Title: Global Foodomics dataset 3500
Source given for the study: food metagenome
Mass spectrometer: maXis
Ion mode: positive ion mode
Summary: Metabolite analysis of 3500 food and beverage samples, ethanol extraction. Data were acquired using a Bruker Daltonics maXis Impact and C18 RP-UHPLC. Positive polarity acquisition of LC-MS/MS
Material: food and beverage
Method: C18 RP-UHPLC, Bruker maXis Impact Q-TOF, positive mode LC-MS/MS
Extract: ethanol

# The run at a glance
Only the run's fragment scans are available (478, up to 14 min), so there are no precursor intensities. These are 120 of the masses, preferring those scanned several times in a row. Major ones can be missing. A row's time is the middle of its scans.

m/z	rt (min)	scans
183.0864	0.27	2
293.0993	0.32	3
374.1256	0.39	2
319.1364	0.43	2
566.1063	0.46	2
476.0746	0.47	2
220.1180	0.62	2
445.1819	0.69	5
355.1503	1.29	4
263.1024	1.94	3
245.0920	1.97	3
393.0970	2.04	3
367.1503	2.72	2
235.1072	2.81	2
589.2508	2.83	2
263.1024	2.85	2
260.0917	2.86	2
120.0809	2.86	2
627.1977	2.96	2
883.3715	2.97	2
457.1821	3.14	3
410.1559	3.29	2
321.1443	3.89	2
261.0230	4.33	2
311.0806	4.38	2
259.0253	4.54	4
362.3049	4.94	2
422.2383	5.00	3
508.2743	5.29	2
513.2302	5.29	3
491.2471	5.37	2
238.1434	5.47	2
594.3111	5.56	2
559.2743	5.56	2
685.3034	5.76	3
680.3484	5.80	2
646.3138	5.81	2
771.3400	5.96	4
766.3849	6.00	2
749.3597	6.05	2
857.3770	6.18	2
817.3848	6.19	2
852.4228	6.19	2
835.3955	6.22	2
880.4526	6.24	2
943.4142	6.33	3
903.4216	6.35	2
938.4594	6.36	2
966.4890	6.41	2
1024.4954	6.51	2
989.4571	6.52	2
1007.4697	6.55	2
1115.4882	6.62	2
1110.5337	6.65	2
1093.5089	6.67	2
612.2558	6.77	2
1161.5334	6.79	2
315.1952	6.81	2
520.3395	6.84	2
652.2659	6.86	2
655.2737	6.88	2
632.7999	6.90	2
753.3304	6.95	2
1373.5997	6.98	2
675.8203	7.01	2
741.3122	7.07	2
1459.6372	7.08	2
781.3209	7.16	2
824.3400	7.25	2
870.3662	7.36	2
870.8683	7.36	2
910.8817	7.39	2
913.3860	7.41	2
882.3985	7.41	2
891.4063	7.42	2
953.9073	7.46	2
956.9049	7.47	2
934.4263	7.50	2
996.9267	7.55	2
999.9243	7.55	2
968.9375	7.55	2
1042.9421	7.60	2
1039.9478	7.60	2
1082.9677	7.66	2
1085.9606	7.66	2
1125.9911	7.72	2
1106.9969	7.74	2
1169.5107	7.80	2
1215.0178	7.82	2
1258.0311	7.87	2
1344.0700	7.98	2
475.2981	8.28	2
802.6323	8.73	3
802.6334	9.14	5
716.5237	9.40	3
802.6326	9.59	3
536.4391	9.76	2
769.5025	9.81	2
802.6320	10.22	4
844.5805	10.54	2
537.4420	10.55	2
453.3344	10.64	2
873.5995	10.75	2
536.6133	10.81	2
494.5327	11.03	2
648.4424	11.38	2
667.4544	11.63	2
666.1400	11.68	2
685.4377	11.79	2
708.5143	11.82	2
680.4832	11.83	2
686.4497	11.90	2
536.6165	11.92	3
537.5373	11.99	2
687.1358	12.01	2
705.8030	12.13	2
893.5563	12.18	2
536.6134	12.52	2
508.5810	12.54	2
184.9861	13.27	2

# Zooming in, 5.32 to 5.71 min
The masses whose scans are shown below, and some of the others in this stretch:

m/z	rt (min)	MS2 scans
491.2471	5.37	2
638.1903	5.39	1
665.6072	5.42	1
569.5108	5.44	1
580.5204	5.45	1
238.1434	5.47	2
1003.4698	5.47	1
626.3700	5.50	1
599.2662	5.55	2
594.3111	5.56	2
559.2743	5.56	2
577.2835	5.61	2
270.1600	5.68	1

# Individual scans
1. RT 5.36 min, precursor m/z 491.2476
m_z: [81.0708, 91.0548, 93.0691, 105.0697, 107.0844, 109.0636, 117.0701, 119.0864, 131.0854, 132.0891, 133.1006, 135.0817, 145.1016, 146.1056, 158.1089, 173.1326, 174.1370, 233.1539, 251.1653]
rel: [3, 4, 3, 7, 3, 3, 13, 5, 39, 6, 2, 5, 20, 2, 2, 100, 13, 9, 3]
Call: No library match. No confident formula. Low-mass fragments fit 173.1326 C13H17+, 145.1016 C11H13+, 131.0854 C10H11+, 117.0701 C9H9+, 105.0697 C8H9+.

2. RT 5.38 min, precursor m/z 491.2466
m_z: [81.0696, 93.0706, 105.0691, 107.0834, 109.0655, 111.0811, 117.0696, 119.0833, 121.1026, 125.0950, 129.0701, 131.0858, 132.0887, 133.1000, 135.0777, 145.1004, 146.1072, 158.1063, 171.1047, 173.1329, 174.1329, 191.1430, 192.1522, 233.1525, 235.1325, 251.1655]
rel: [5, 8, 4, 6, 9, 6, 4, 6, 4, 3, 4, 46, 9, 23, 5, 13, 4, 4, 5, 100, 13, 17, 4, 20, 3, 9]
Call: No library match. No confident formula. Low-mass fragments fit 173.1329 C13H17+, 131.0858 C10H11+, 111.0811 C7H11O+, 109.0655 C7H9O+.

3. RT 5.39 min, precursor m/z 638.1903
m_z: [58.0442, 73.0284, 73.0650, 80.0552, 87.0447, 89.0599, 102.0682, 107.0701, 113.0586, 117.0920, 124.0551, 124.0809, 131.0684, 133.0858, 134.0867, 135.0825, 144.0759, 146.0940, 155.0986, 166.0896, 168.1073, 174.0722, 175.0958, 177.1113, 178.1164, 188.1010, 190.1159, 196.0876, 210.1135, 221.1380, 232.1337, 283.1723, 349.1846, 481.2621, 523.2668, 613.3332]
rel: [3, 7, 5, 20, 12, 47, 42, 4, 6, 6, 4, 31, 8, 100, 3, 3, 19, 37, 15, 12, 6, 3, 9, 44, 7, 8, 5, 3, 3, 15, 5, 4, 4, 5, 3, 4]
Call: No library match. No confident formula. Low-mass fragments fit 133.0858 C6H13O3+, 89.0599 C4H9O2+, 87.0447 C4H7O2+, 73.0284 C3H5O2+.

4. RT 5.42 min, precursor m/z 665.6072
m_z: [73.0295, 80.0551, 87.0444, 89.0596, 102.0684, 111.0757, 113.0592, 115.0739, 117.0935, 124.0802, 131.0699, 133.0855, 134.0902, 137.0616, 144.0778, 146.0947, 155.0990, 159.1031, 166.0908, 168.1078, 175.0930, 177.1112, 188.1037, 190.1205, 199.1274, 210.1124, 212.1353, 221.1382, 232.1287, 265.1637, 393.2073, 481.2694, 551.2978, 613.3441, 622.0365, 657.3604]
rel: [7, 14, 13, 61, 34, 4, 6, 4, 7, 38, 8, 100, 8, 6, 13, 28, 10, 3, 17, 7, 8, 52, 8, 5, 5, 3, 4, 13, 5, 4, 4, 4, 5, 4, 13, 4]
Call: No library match. No confident formula. Low-mass fragments fit 89.0596 C4H9O2+, 87.0444 C4H7O2+.

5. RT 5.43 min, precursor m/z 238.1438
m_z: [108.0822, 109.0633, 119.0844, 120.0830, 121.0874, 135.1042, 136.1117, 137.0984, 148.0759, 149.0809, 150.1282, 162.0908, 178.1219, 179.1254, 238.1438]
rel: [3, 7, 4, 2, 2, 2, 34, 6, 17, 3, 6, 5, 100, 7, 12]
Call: C13H20NO3+; most likely C13H19NO3 as [M+H]+. No structure assigned. Estimated probability 0.86.
Fragment ions:
  136.1117 C9H14N+
  148.0759 C9H10NO+
  150.1282 C10H16N+
  162.0908 C10H12NO+
  178.1219 C11H16NO+
  238.1438 precursor

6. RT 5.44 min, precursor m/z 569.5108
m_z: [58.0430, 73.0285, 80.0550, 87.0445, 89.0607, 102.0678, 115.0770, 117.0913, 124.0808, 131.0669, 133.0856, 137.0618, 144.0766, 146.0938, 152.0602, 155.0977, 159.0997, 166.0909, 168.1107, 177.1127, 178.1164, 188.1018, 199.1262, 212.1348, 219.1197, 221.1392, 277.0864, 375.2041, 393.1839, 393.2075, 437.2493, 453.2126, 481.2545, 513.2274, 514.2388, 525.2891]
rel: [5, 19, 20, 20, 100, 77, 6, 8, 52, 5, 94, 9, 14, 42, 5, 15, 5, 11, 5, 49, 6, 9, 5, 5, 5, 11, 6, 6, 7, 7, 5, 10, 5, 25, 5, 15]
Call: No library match. No confident formula. Low-mass fragments fit 144.0766 C5H10N3O2+, 117.0913 C6H13O2+, 87.0445 C4H7O2+, 73.0285 C3H5O2+.

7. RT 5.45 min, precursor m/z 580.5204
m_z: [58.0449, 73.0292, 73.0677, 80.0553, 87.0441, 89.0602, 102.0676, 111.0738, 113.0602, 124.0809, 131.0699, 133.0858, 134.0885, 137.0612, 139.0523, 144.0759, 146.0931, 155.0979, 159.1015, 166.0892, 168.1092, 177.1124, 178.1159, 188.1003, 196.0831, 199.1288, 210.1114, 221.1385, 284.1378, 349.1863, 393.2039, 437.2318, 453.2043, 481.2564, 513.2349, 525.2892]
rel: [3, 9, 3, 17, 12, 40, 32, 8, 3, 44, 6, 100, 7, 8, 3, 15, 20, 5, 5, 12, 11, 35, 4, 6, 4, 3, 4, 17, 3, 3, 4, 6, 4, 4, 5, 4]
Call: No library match. No confident formula. Low-mass fragments fit 159.1015 C8H15O3+, 133.0858 C6H13O3+, 89.0602 C4H9O2+, 87.0441 C4H7O2+.

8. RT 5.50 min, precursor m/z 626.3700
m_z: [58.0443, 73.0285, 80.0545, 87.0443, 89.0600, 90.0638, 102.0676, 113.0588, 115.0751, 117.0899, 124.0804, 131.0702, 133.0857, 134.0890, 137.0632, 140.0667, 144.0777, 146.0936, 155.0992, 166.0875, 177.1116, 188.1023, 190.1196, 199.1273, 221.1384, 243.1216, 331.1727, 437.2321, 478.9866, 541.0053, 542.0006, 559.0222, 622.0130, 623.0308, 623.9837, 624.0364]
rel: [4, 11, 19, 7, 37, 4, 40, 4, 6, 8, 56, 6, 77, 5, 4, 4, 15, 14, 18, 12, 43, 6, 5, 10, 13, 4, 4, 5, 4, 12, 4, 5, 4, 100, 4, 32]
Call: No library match. No confident formula. Low-mass fragments fit 131.0702 C6H11O3+, 89.0600 C4H9O2+, 87.0443 C4H7O2+, 73.0285 C3H5O2+.

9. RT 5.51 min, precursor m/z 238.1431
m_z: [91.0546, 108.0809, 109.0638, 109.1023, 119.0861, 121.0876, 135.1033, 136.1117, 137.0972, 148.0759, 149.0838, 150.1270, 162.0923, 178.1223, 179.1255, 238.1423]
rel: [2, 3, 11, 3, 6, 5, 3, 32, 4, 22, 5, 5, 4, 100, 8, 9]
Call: C13H20NO3+; most likely C13H19NO3 as [M+H]+. No structure assigned. Estimated probability 0.85.
Fragment ions:
  119.0861 C9H11+
  136.1117 C9H14N+
  137.0972 C9H13O+
  148.0759 C9H10NO+
  150.1270 C10H16N+
  178.1223 C11H16NO+
  238.1423 precursor

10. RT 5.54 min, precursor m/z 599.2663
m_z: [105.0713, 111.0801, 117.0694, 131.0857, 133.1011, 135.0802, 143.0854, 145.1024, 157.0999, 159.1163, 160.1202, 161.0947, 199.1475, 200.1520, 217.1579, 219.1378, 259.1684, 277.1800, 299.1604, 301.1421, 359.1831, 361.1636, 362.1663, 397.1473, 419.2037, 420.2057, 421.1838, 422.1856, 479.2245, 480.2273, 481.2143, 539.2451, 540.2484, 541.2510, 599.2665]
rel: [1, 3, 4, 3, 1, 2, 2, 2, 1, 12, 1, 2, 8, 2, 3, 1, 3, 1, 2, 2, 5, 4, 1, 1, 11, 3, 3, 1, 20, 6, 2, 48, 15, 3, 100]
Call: Ion formula probably C27H44NaO13+. Estimated probability 0.53.
Fragment ions:
  111.0801 C7H11O+
  117.0694 C9H9+
  131.0857 C10H11+
  143.0854 C11H11+
  159.1163 C12H15+
  199.1475 C15H19+
  217.1579 C15H21O+
  259.1684 C17H23O2+
  301.1421 C16H22NaO4+
  359.1831 C19H28NaO5+
  361.1636 C18H26NaO6+
  419.2037 C21H32NaO7+
  421.1838 C20H30NaO8+
  479.2245 C23H36NaO9+
  539.2451 C25H40NaO11+
  599.2665 precursor

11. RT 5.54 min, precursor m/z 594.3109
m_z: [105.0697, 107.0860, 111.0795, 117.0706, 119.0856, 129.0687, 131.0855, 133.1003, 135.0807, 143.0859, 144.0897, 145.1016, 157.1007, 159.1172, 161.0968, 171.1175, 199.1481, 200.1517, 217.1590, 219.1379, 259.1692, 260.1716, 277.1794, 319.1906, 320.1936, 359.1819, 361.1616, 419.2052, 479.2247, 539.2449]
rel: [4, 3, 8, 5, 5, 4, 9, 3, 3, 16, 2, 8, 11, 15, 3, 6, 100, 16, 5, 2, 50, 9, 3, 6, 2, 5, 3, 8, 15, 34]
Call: C27H48NO13+; most likely C27H44O13 as [M+NH4]+. No structure assigned. A better scan would help confirm this. Estimated probability 0.86.
Fragment ions:
  111.0795 C7H11O+
  117.0706 C9H9+
  119.0856 C9H11+
  131.0855 C10H11+
  143.0859 C11H11+
  145.1016 C11H13+
  157.1007 C12H13+
  159.1172 C12H15+
  171.1175 C13H15+
  199.1481 C15H19+
  217.1590 C15H21O+
  259.1692 C17H23O2+
  319.1906 C19H27O4+

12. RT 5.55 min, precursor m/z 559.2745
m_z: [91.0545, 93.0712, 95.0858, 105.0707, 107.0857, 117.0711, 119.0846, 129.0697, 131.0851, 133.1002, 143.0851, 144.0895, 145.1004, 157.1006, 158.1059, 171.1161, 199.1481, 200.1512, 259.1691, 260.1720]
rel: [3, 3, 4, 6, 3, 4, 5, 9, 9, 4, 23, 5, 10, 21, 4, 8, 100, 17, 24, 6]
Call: Comes out with scan 11, and together they fit one molecule, C27H44O13, as [M+NH4]+ there and [M+H-H2O]+ here. That would make the ion C27H43O12+.
Fragment ions:
  105.0707 C8H9+
  129.0697 C10H9+
  131.0851 C10H11+
  143.0851 C11H11+
  145.1004 C11H13+
  157.1006 C12H13+
  171.1161 C13H15+
  199.1481 C15H19+
  259.1691 C17H23O2+

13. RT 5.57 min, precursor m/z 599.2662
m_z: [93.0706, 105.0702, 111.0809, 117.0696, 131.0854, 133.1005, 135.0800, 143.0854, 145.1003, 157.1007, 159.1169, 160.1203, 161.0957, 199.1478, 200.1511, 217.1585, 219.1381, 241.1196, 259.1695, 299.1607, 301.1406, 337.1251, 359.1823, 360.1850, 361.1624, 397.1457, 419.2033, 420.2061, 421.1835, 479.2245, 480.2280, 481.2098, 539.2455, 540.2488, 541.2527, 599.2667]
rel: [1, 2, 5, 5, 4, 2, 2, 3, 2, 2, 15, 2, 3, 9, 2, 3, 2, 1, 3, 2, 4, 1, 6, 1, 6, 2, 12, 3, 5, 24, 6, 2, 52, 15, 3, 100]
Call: Comes out with scan 11, and the two masses fit one molecule, C27H44O13, as [M+NH4]+ there and [M+Na]+ here. So this ion is probably C27H44NaO13+.
Fragment ions:
  111.0809 C7H11O+
  117.0696 C9H9+
  131.0854 C10H11+
  135.0800 C9H11O+
  143.0854 C11H11+
  145.1003 C11H13+
  157.1007 C12H13+
  159.1169 C12H15+
  161.0957 C11H13O+
  199.1478 C15H19+
  217.1585 C15H21O+
  219.1381 C14H19O2+
  259.1695 C17H23O2+
  299.1607 C17H24NaO3+
  301.1406 C16H22NaO4+
  359.1823 C19H28NaO5+
  361.1624 C18H26NaO6+
  419.2033 C21H32NaO7+
  421.1835 C20H30NaO8+
  479.2245 C23H36NaO9+
  539.2455 C25H40NaO11+
  599.2667 precursor

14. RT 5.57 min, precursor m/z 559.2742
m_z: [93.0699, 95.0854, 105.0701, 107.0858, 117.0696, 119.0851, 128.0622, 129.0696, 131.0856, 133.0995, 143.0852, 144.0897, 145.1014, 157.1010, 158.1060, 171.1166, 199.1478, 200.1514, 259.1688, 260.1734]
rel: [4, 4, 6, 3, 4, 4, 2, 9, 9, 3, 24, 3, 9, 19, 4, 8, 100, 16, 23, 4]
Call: Elutes with scan 11, and together they fit one molecule, C27H44O13, as [M+NH4]+ there and [M+H-H2O]+ here. That would make the ion C27H43O12+.
Fragment ions:
  95.0854 C7H11+
  105.0701 C8H9+
  129.0696 C10H9+
  131.0856 C10H11+
  143.0852 C11H11+
  145.1014 C11H13+
  157.1010 C12H13+
  171.1166 C13H15+
  199.1478 C15H19+
  259.1688 C17H23O2+

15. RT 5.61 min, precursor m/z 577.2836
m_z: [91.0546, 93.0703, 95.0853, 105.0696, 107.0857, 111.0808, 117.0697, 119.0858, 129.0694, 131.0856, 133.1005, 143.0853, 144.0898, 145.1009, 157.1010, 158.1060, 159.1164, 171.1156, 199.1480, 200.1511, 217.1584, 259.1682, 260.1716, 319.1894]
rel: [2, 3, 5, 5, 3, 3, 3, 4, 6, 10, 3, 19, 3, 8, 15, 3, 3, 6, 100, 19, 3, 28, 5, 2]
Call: Elutes with scan 11, and together they fit one molecule, C27H44O13, as [M+NH4]+ there and [M+H]+ here. The ion is then C27H45O13+.
Fragment ions:
  95.0853 C7H11+
  105.0696 C8H9+
  119.0858 C9H11+
  129.0694 C10H9+
  131.0856 C10H11+
  143.0853 C11H11+
  145.1009 C11H13+
  157.1010 C12H13+
  199.1480 C15H19+

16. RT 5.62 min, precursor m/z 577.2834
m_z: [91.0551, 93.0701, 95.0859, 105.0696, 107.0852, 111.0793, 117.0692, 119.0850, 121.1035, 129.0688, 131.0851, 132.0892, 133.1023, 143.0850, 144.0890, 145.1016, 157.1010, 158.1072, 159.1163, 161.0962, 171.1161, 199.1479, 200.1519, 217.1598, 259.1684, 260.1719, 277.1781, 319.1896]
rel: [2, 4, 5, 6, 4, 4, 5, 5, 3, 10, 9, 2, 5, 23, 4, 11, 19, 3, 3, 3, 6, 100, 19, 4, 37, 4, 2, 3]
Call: Comes out with scan 11, and together they fit one molecule, C27H44O13, as [M+NH4]+ there and [M+H]+ here. Going by this scan only: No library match. No confident formula. Low-mass fragments fit 157.1010 C12H13+, 145.1016 C11H13+, 143.0850 C11H11+, 131.0851 C10H11+, 119.0850 C9H11+, 105.0696 C8H9+.

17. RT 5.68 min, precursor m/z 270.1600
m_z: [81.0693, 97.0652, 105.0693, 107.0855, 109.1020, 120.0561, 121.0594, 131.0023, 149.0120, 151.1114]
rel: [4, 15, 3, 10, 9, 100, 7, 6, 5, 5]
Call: Ion formula probably C16H20N3O+. Estimated probability 0.76.
Fragment ions:
  97.0652 C6H9O+
  107.0855 C8H11+
  109.1020 C8H13+
  120.0561 C6H6N3+
  151.1114 C10H15O+

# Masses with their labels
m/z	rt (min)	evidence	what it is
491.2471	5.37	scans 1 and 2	not assigned
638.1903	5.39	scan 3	not assigned
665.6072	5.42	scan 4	not assigned
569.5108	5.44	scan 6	not assigned
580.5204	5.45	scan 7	not assigned
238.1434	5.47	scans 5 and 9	probably C13H19NO3 [M+H]+
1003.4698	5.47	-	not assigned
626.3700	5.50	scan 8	not assigned
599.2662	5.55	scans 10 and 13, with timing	probably [M+Na]+ of the molecule that gives 594.3111 (C27H44O13)
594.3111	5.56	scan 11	probably C27H44O13 [M+NH4]+
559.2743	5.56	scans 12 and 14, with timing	probably [M+H-H2O]+ of the molecule that gives 594.3111 (C27H44O13)
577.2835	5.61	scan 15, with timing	probably [M+H]+ of the molecule that gives 594.3111 (C27H44O13)
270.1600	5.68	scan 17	tentatively C16H20N3O+

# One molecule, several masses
- At 5.56 min, 4 masses probably come from one molecule, C27H44O13: 594.3111 [M+NH4]+, 577.2835 [M+H]+, 599.2662 [M+Na]+ and 559.2743 [M+H-H2O]+.